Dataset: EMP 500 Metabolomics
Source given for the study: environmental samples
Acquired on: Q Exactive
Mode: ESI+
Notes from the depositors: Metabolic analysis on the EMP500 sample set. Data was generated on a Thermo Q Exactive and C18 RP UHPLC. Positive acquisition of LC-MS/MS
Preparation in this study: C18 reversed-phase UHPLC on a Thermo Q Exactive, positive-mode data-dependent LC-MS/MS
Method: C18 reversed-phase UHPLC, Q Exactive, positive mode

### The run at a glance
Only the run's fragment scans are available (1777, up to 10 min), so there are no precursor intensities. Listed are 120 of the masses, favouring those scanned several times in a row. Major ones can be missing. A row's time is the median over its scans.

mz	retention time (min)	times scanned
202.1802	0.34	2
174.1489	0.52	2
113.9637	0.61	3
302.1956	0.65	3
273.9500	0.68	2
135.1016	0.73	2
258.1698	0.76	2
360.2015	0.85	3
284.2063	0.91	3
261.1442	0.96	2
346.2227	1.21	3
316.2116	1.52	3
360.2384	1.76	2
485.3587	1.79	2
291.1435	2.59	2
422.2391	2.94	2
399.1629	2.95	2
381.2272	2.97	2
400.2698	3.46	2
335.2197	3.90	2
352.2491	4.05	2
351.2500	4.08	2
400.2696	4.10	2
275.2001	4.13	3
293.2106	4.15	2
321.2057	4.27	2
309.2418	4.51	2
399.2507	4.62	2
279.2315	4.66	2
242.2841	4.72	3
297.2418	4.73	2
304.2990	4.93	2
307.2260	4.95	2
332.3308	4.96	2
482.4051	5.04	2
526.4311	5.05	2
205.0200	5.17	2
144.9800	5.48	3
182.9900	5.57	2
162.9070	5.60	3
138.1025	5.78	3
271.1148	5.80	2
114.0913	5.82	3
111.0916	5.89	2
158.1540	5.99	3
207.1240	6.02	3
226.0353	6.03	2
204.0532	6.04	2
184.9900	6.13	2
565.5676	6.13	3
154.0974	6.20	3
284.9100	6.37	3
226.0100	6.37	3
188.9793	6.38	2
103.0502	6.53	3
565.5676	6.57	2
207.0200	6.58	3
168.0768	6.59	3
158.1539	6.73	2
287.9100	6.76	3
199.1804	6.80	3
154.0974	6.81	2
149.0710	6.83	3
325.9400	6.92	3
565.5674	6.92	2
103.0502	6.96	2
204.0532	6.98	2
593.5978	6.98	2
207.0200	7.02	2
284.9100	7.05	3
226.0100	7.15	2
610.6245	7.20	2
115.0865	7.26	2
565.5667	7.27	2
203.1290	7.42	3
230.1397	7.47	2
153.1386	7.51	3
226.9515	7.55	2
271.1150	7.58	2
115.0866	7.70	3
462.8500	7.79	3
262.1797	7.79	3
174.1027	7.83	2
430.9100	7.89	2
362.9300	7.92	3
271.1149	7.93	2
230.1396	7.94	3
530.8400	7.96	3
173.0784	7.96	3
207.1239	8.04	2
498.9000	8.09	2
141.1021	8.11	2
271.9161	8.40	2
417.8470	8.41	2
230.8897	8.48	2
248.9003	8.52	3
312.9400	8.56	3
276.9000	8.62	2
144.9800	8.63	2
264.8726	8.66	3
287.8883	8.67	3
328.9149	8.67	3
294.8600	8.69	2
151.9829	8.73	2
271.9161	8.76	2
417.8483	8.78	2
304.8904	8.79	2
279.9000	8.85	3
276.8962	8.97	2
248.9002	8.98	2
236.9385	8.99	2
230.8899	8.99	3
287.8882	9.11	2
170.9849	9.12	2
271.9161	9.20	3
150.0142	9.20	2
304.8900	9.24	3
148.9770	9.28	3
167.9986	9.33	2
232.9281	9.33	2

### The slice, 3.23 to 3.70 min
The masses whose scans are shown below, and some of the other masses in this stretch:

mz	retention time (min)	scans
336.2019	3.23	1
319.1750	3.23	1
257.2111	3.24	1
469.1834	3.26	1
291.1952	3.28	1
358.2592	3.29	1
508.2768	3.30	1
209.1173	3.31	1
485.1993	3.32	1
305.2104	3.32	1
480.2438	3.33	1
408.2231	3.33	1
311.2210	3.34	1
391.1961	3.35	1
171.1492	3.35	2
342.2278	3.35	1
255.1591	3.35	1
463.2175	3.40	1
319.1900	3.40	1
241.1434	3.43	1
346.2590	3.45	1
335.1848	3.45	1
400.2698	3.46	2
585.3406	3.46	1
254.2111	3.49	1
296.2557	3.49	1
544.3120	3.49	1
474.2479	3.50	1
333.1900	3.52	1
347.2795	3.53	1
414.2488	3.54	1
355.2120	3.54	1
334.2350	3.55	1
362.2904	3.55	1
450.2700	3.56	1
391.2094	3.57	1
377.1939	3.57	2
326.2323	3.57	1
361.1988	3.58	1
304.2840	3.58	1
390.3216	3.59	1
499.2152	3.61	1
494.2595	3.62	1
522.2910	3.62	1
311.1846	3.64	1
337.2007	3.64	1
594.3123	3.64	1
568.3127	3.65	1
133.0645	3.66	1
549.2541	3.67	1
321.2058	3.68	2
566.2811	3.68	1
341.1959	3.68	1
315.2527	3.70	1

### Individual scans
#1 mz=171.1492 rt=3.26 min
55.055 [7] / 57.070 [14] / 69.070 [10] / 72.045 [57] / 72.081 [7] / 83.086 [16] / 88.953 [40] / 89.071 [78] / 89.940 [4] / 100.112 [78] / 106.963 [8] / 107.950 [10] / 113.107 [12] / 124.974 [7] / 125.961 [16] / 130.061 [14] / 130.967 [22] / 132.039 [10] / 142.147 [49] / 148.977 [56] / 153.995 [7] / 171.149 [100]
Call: C9H19N2O+; most likely C9H18N2O as [M+H]+. No structure assigned.
Ranked candidates for C9H18N2O [M+H]+: 3-Cyclohexyl-1,1-dimethylurea, CN(C)C(=O)NC1CCCCC1: 33%; 1-Cyclohexyl-3-ethylurea, CCNC(=O)NC1CCCCC1: 4%; none of these: 63%
Peaks: 55.055: C4H7+; 57.070: C4H9+; 69.070: C5H9+; 72.045: C3H6NO+ loss of C6H13N; 72.081: C4H10N+ loss of C5H9NO; 83.086: C6H11+ loss of C3H8N2O; 89.071: C3H9N2O+ loss of C6H10; 100.112: C6H14N+ loss of C3H5NO; 113.107: C6H13N2+ loss of C3H6O; 171.149: C9H19N2O+ (precursor)

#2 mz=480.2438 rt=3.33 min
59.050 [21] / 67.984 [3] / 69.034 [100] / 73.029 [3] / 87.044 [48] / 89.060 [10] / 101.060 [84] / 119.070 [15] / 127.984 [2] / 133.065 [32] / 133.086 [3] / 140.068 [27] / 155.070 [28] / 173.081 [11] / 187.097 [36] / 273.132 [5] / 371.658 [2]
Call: C21H38NO11+; most likely C21H34O11 as [M+NH4]+. No structure assigned. Class: Carboxylic acids and derivatives.
Ranked candidates for C21H34O11 [M+NH4]+: COC(=O)CC(C)OC(=O)CC(C)OC(=O)CC(C)OC(=O)CC(C)OC(=O)CC(C)O (in silico): 12%; COC(C)CC(=O)OC(C)CC(=O)OC(C)CC(=O)OC(C)CC(=O)OC(C)CC(=O)O (in silico): 5%; none of these: 83%
Peaks: 59.050: C3H7O+; 69.034: C4H5O+; 87.044: C4H7O2+; 89.060: C4H9O2+; 101.060: C5H9O2+; 119.070: C5H11O3+; 133.065: C9H9O+; 155.070: C8H11O3+; 173.081: C8H13O4+; 187.097: C9H15O4+; 273.132: C13H21O6+

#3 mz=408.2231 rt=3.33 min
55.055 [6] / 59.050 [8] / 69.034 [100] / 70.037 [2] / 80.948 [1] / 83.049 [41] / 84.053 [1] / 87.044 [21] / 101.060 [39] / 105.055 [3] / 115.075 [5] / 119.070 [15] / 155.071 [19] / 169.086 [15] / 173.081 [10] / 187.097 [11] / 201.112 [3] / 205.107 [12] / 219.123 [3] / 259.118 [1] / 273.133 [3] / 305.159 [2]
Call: C18H34NO9+; most likely C18H30O9 as [M+NH4]+. No structure assigned. Class: Carboxylic acids and derivatives.
Peaks: 55.055: C4H7+; 59.050: C3H7O+; 69.034: C4H5O+; 83.049: C5H7O+; 87.044: C4H7O2+; 101.060: C5H9O2+; 115.075: C6H11O2+; 119.070: C5H11O3+; 155.071: C8H11O3+; 169.086: C9H13O3+; 173.081: C8H13O4+; 187.097: C9H15O4+; 205.107: C9H17O5+

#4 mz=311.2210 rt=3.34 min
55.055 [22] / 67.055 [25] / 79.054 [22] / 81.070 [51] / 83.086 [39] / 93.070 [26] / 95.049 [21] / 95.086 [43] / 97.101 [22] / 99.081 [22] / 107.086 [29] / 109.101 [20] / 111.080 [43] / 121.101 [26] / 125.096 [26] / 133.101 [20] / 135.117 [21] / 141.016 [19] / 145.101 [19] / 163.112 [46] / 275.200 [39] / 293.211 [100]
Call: Ion formula C18H31O4+; adduct and structure open.
Peaks: 55.055: C4H7+; 67.055: C5H7+; 79.054: C6H7+; 81.070: C6H9+; 83.086: C6H11+; 93.070: C7H9+; 95.049: C6H7O+; 95.086: C7H11+; 97.101: C7H13+; 99.081: C6H11O+; 107.086: C8H11+; 109.101: C8H13+; 111.080: C7H11O+; 121.101: C9H13+; 125.096: C8H13O+; 133.101: C10H13+; 135.117: C10H15+; 145.101: C11H13+; 163.112: C11H15O+; 275.200: C18H27O2+ loss of 2 H2O; 293.211: C18H29O3+ loss of H2O

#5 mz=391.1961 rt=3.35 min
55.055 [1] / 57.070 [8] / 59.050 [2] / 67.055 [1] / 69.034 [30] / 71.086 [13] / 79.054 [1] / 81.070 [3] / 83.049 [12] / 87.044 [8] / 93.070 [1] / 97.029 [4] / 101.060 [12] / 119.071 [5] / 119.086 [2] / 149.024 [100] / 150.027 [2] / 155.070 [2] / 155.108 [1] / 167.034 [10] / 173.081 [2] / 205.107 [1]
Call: Comes out with scan 3, and the two masses fit one molecule, C18H30O9, as [M+NH4]+ there and [M+H]+ here. The ion is then C18H31O9+.
Peaks: 57.070: C4H9+; 69.034: C4H5O+; 71.086: C5H11+; 83.049: C5H7O+; 87.044: C4H7O2+; 97.029: C5H5O2+; 101.060: C5H9O2+; 119.071: C5H11O3+; 149.024: C8H5O3+; 167.034: C8H7O4+

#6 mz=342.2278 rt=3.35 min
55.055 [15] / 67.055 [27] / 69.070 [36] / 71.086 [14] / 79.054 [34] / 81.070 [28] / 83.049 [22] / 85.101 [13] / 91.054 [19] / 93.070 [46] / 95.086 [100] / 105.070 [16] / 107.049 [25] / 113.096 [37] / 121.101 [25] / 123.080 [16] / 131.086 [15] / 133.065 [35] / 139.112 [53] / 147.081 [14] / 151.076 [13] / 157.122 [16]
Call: C18H32NO5+; most likely C18H28O5 as [M+NH4]+. No structure assigned.
Peaks: 55.055: C4H7+; 67.055: C5H7+; 69.070: C5H9+; 71.086: C5H11+; 79.054: C6H7+; 81.070: C6H9+; 83.049: C5H7O+; 85.101: C6H13+; 91.054: C7H7+; 93.070: C7H9+; 95.086: C7H11+; 105.070: C8H9+; 107.049: C7H7O+; 113.096: C7H13O+; 121.101: C9H13+; 123.080: C8H11O+; 131.086: C10H11+; 133.065: C9H9O+; 139.112: C9H15O+; 147.081: C10H11O+; 151.076: C9H11O2+; 157.122: C9H17O2+

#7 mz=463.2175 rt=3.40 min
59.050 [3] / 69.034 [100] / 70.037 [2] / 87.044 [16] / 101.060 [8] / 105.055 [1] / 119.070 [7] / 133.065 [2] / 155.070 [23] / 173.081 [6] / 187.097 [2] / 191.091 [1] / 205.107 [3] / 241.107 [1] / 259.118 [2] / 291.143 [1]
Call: Appears at about the same time as scan 2, and the two masses fit one molecule, C21H34O11, as [M+NH4]+ there and [M+H]+ here. That would make the ion C21H35O11+.
Peaks: 69.034: C4H5O+; 87.044: C4H7O2+; 101.060: C5H9O2+; 119.070: C5H11O3+; 155.070: C8H11O3+; 173.081: C8H13O4+

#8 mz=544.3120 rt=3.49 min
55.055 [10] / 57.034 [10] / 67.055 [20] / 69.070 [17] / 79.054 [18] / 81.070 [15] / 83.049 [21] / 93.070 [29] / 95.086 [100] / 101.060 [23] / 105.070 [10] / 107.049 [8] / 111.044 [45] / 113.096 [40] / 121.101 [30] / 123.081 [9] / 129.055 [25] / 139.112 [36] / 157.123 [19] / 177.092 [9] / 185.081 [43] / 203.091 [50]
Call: Tentative composition C27H46NO10+.
Peaks: 55.055: C4H7+; 57.034: C3H5O+; 67.055: C5H7+; 69.070: C5H9+; 79.054: C6H7+; 81.070: C6H9+; 83.049: C5H7O+; 93.070: C7H9+; 95.086: C7H11+; 101.060: C5H9O2+; 105.070: C8H9+; 107.049: C7H7O+; 111.044: C6H7O2+; 113.096: C7H13O+; 121.101: C9H13+; 123.081: C8H11O+; 129.055: C6H9O3+; 139.112: C9H15O+; 157.123: C9H17O2+; 177.092: C11H13O2+; 185.081: C9H13O4+; 203.091: C9H15O5+

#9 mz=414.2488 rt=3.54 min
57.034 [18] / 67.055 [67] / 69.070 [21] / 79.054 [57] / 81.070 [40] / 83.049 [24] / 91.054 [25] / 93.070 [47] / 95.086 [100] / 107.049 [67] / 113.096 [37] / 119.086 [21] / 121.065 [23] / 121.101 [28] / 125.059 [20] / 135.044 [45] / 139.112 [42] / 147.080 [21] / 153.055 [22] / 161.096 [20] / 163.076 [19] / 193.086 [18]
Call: C21H36NO7+; most likely C21H32O7 as [M+NH4]+. No structure assigned.
Peaks: 57.034: C3H5O+; 67.055: C5H7+; 69.070: C5H9+; 79.054: C6H7+; 81.070: C6H9+; 83.049: C5H7O+; 91.054: C7H7+; 93.070: C7H9+; 95.086: C7H11+; 107.049: C7H7O+; 113.096: C7H13O+; 119.086: C9H11+; 121.065: C8H9O+; 121.101: C9H13+; 125.059: C7H9O2+; 135.044: C8H7O2+; 139.112: C9H15O+; 147.080: C10H11O+; 153.055: C8H9O3+; 161.096: C11H13O+; 163.076: C10H11O2+; 193.086: C11H13O3+

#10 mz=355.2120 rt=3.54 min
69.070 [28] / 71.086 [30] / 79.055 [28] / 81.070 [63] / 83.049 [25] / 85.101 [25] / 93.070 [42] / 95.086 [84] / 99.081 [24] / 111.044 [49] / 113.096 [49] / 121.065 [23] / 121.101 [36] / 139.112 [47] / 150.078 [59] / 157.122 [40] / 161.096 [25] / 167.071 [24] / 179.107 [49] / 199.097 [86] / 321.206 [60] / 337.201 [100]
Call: Ion formula C19H31O6+; adduct and structure open.
Peaks: 69.070: C5H9+; 71.086: C5H11+; 79.055: C6H7+; 81.070: C6H9+; 83.049: C5H7O+; 85.101: C6H13+; 93.070: C7H9+; 95.086: C7H11+; 99.081: C6H11O+; 111.044: C6H7O2+; 113.096: C7H13O+; 121.065: C8H9O+; 121.101: C9H13+; 139.112: C9H15O+; 157.122: C9H17O2+; 161.096: C11H13O+; 167.071: C9H11O3+; 179.107: C11H15O2+; 199.097: C10H15O4+; 337.201: C19H29O5+ loss of H2O

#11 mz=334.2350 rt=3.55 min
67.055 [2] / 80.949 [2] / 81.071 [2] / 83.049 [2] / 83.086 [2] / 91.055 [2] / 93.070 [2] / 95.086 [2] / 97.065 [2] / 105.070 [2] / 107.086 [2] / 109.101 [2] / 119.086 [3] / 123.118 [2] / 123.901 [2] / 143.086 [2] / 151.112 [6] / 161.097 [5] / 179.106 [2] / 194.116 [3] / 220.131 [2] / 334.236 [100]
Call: Tentative composition C18H33NNaO3+. This ion alone may not settle the call.
Peaks: 67.055: C5H7+; 81.071: C6H9+; 83.049: C5H7O+; 83.086: C6H11+; 91.055: C7H7+; 93.070: C7H9+; 95.086: C7H11+; 97.065: C6H9O+; 105.070: C8H9+; 107.086: C8H11+; 109.101: C8H13+; 119.086: C9H11+; 123.118: C9H15+; 143.086: C11H11+; 151.112: C10H15O+; 161.097: C11H13O+; 179.106: C11H15O2+; 194.116: C9H17NNaO2+; 220.131: C11H19NNaO2+; 334.236: C18H33NNaO3+ (precursor)

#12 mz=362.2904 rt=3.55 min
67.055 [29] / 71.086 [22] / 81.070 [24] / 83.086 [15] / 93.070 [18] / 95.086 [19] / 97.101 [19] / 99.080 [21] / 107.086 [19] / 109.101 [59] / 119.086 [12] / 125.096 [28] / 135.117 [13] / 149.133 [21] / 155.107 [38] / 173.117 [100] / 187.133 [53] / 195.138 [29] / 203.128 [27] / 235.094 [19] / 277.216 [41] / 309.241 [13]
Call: C19H40NO5+; most likely C19H36O5 as [M+NH4]+. No structure assigned. Class: Fatty Acyls.
Peaks: 67.055: C5H7+; 71.086: C5H11+; 81.070: C6H9+; 83.086: C6H11+; 93.070: C7H9+; 95.086: C7H11+; 97.101: C7H13+; 99.080: C6H11O+; 107.086: C8H11+; 109.101: C8H13+; 119.086: C9H11+; 125.096: C8H13O+; 135.117: C10H15+; 149.133: C11H17+; 155.107: C9H15O2+; 173.117: C9H17O3+; 187.133: C10H19O3+; 195.138: C12H19O2+; 203.128: C10H19O4+; 277.216: C18H29O2+; 309.241: C19H33O3+ loss of 2 H2O + NH3

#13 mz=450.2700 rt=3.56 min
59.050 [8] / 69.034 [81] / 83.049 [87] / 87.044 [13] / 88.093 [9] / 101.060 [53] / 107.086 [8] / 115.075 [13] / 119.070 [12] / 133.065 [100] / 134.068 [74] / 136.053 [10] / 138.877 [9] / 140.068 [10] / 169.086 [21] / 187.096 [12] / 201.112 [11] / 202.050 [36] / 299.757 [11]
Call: Tentative composition C21H40NO9+.
Peaks: 59.050: C3H7O+; 69.034: C4H5O+; 83.049: C5H7O+; 87.044: C4H7O2+; 101.060: C5H9O2+; 107.086: C8H11+; 115.075: C6H11O2+; 119.070: C5H11O3+; 133.065: C9H9O+; 169.086: C9H13O3+; 187.096: C9H15O4+; 201.112: C10H17O4+; 202.050: C11H8NO3+

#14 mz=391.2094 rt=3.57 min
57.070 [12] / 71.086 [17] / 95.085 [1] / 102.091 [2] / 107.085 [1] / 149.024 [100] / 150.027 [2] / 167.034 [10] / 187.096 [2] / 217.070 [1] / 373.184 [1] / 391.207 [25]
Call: Tentative composition C22H31O6+. A better scan would help confirm this.
Peaks: 57.070: C4H9+; 71.086: C5H11+; 149.024: C8H5O3+; 167.034: C8H7O4+; 391.207: C22H31O6+ (precursor)

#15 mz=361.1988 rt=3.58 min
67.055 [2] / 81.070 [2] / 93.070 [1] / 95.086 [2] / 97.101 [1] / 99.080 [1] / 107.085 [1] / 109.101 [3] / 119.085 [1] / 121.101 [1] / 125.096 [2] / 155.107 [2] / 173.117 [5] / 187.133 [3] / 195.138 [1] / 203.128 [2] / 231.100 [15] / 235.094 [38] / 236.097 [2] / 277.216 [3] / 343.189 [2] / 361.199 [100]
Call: Tentative composition C19H30NaO5+. This ion alone may not settle the call.
Peaks: 67.055: C5H7+; 81.070: C6H9+; 95.086: C7H11+; 109.101: C8H13+; 125.096: C8H13O+; 155.107: C9H15O2+; 173.117: C9H17O3+; 187.133: C10H19O3+; 203.128: C10H19O4+; 231.100: C12H16NaO3+; 235.094: C11H16NaO4+; 277.216: C18H29O2+ loss of CHNaO3; 343.189: C19H28NaO4+ loss of H2O; 361.199: C19H30NaO5+ (precursor)

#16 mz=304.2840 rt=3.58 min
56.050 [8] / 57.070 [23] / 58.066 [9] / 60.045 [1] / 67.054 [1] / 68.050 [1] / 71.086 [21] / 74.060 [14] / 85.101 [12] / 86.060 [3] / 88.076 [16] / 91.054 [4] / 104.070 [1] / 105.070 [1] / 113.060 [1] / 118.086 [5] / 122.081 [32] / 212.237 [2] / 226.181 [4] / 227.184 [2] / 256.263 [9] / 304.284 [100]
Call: C17H38NO3+; most likely C17H37NO3 as [M+H]+. No structure assigned. Class: Organonitrogen compounds.
Ranked candidates for C17H37NO3 [M+H]+: N,N-bis(2-hydroxyethyl)tridecan-1-amine oxide, CCCCCCCCCCCCC[N+]([O-])(CCO)CCO: 49%; none of these: 51%
Peaks: 56.050: C3H6N+; 57.070: C4H9+; 58.066: C3H8N+; 71.086: C5H11+; 74.060: C3H8NO+; 85.101: C6H13+; 86.060: C4H8NO+; 88.076: C4H10NO+; 91.054: C7H7+; 104.070: C4H10NO2+; 118.086: C5H12NO2+; 122.081: C4H12NO3+; 212.237: C14H30N+ loss of C3H8O3; 256.263: C16H34NO+ loss of CH4O2; 304.284: C17H38NO3+ (precursor)

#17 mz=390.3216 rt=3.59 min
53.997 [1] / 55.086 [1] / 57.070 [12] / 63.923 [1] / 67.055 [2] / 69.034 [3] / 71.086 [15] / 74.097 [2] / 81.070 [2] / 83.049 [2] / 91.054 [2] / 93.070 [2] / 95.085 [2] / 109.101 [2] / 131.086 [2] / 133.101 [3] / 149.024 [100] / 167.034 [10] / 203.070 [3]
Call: C21H44NO5+; most likely C21H40O5 as [M+NH4]+. No structure assigned.

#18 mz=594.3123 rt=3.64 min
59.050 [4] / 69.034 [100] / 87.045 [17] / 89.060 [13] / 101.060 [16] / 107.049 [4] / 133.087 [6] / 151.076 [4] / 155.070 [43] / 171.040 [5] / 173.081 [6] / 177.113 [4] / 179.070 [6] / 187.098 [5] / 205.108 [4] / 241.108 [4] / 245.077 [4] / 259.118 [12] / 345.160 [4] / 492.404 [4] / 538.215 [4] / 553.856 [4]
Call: C27H48NO13+; most likely C27H44O13 as [M+NH4]+. No structure assigned. Class: Carboxylic acids and derivatives.
Ranked candidates for C27H44O13 [M+NH4]+: CC(O)CC(=O)OC(C)CC(=O)OC(C)CC(=O)OC(C)CC(=O)OC(C)CC(=O)OC(C)CC(=O)OC(C)C (in silico): 12%; CCOC(=O)CC(C)OC(=O)CC(C)OC(=O)CC(C)OC(=O)CC(C)OC(=O)CC(C)OC(=O)CC(C)OC (in silico): 7%; none of these: 81%
Peaks: 59.050: C3H7O+; 69.034: C4H5O+; 87.045: C4H7O2+; 89.060: C4H9O2+; 101.060: C5H9O2+; 133.087: C6H13O3+; 155.070: C8H11O3+; 173.081: C8H13O4+; 177.113: C8H17O4+; 179.070: C10H11O3+; 259.118: C12H19O6+

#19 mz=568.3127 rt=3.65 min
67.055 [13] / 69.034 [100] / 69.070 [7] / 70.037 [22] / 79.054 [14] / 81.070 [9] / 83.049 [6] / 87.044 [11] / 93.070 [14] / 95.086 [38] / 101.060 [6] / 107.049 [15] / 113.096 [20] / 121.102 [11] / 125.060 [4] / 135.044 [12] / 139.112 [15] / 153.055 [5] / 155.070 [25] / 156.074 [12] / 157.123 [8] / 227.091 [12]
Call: Tentative composition C29H46NO10+.
Peaks: 67.055: C5H7+; 69.034: C4H5O+; 69.070: C5H9+; 79.054: C6H7+; 81.070: C6H9+; 83.049: C5H7O+; 87.044: C4H7O2+; 93.070: C7H9+; 95.086: C7H11+; 101.060: C5H9O2+; 107.049: C7H7O+; 113.096: C7H13O+; 121.102: C9H13+; 125.060: C7H9O2+; 135.044: C8H7O2+; 139.112: C9H15O+; 153.055: C8H9O3+; 155.070: C8H11O3+; 157.123: C9H17O2+; 227.091: C11H15O5+

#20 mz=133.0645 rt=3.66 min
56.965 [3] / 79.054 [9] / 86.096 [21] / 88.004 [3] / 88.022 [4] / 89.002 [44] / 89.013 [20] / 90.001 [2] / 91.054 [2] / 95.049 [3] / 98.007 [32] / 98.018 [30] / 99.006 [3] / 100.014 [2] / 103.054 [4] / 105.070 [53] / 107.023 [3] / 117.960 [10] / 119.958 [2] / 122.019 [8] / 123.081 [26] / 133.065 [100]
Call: Precursor loses CO to 105.070. By mass alone: 105.070 C8H9+, 103.054 C8H7+, 86.096 C5H12N+, 79.054 C6H7+.

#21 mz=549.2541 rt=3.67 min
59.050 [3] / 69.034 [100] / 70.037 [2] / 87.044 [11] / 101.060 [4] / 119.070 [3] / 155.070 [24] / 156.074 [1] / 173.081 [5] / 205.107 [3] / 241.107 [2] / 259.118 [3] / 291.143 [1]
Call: Tentative composition C25H41O13+. Class: Carboxylic acids and derivatives.
Peaks: 69.034: C4H5O+; 87.044: C4H7O2+; 101.060: C5H9O2+; 155.070: C8H11O3+; 173.081: C8H13O4+

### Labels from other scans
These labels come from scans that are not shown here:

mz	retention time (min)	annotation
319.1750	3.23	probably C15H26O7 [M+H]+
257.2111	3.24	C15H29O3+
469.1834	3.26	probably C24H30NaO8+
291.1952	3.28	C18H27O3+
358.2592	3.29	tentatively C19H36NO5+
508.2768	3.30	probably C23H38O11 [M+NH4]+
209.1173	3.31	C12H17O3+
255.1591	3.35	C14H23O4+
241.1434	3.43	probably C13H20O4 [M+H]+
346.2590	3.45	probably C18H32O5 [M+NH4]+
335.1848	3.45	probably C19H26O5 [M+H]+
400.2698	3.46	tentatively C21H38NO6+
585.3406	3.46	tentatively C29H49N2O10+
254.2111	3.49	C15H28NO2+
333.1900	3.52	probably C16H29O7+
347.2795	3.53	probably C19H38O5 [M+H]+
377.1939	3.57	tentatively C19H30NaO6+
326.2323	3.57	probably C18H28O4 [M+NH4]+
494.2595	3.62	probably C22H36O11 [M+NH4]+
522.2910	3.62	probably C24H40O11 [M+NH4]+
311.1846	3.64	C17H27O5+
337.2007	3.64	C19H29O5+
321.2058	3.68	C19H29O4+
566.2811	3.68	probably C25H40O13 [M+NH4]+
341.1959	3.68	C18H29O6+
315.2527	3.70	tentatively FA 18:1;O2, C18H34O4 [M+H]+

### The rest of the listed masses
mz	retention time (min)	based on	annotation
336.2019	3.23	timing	probably [M+NH4]+ of the molecule that gives 319.1750 (C15H26O7)
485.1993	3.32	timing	probably [M+Na]+ of the molecule that gives 480.2438 (C21H34O11)
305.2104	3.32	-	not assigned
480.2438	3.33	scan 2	probably C21H34O11 [M+NH4]+
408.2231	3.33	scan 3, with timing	probably [M+NH4]+ of the molecule that gives 391.1961 (C18H30O9)
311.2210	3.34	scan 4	C18H31O4+
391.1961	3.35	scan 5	probably C18H30O9 [M+H]+
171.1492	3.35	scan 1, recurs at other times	probably C9H18N2O [M+H]+ (perhaps background, or a peak's tail)
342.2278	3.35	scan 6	probably C18H28O5 [M+NH4]+
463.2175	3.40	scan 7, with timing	probably [M+H]+ of the molecule that gives 480.2438 (C21H34O11)
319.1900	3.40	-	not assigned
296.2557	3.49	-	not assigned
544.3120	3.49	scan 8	tentatively C27H46NO10+
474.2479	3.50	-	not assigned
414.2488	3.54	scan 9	probably C21H32O7 [M+NH4]+
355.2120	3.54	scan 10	C19H31O6+
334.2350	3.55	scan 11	tentatively C18H33NNaO3+
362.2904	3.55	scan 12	probably C19H36O5 [M+NH4]+
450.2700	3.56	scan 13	tentatively C21H40NO9+
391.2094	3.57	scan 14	tentatively C22H31O6+
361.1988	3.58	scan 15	tentatively C19H30NaO5+
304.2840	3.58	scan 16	probably C17H37NO3 [M+H]+
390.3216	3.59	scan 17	probably C21H40O5 [M+NH4]+
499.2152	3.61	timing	probably [M+Na]+ of the molecule that gives 494.2595 (C22H36O11)
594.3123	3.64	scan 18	probably C27H44O13 [M+NH4]+
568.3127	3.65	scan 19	tentatively C29H46NO10+
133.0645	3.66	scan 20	not assigned
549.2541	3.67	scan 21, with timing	probably [M+H]+ of the molecule that gives 566.2811 (C25H40O13)

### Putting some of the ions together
- At 3.23 min, 2 masses probably come from one molecule, C15H26O7: 319.1750 [M+H]+ and 336.2019 [M+NH4]+.
- At 3.33 min, 3 masses probably come from one molecule, C21H34O11: 480.2438 [M+NH4]+, 463.2175 [M+H]+ and 485.1993 [M+Na]+.
- At 3.35 min, 2 masses probably come from one molecule, C18H30O9: 391.1961 [M+H]+ and 408.2231 [M+NH4]+.
- At 3.62 min, 2 masses probably come from one molecule, C22H36O11: 494.2595 [M+NH4]+ and 499.2152 [M+Na]+.
- At 3.68 min, 2 masses probably come from one molecule, C25H40O13: 566.2811 [M+NH4]+ and 549.2541 [M+H]+.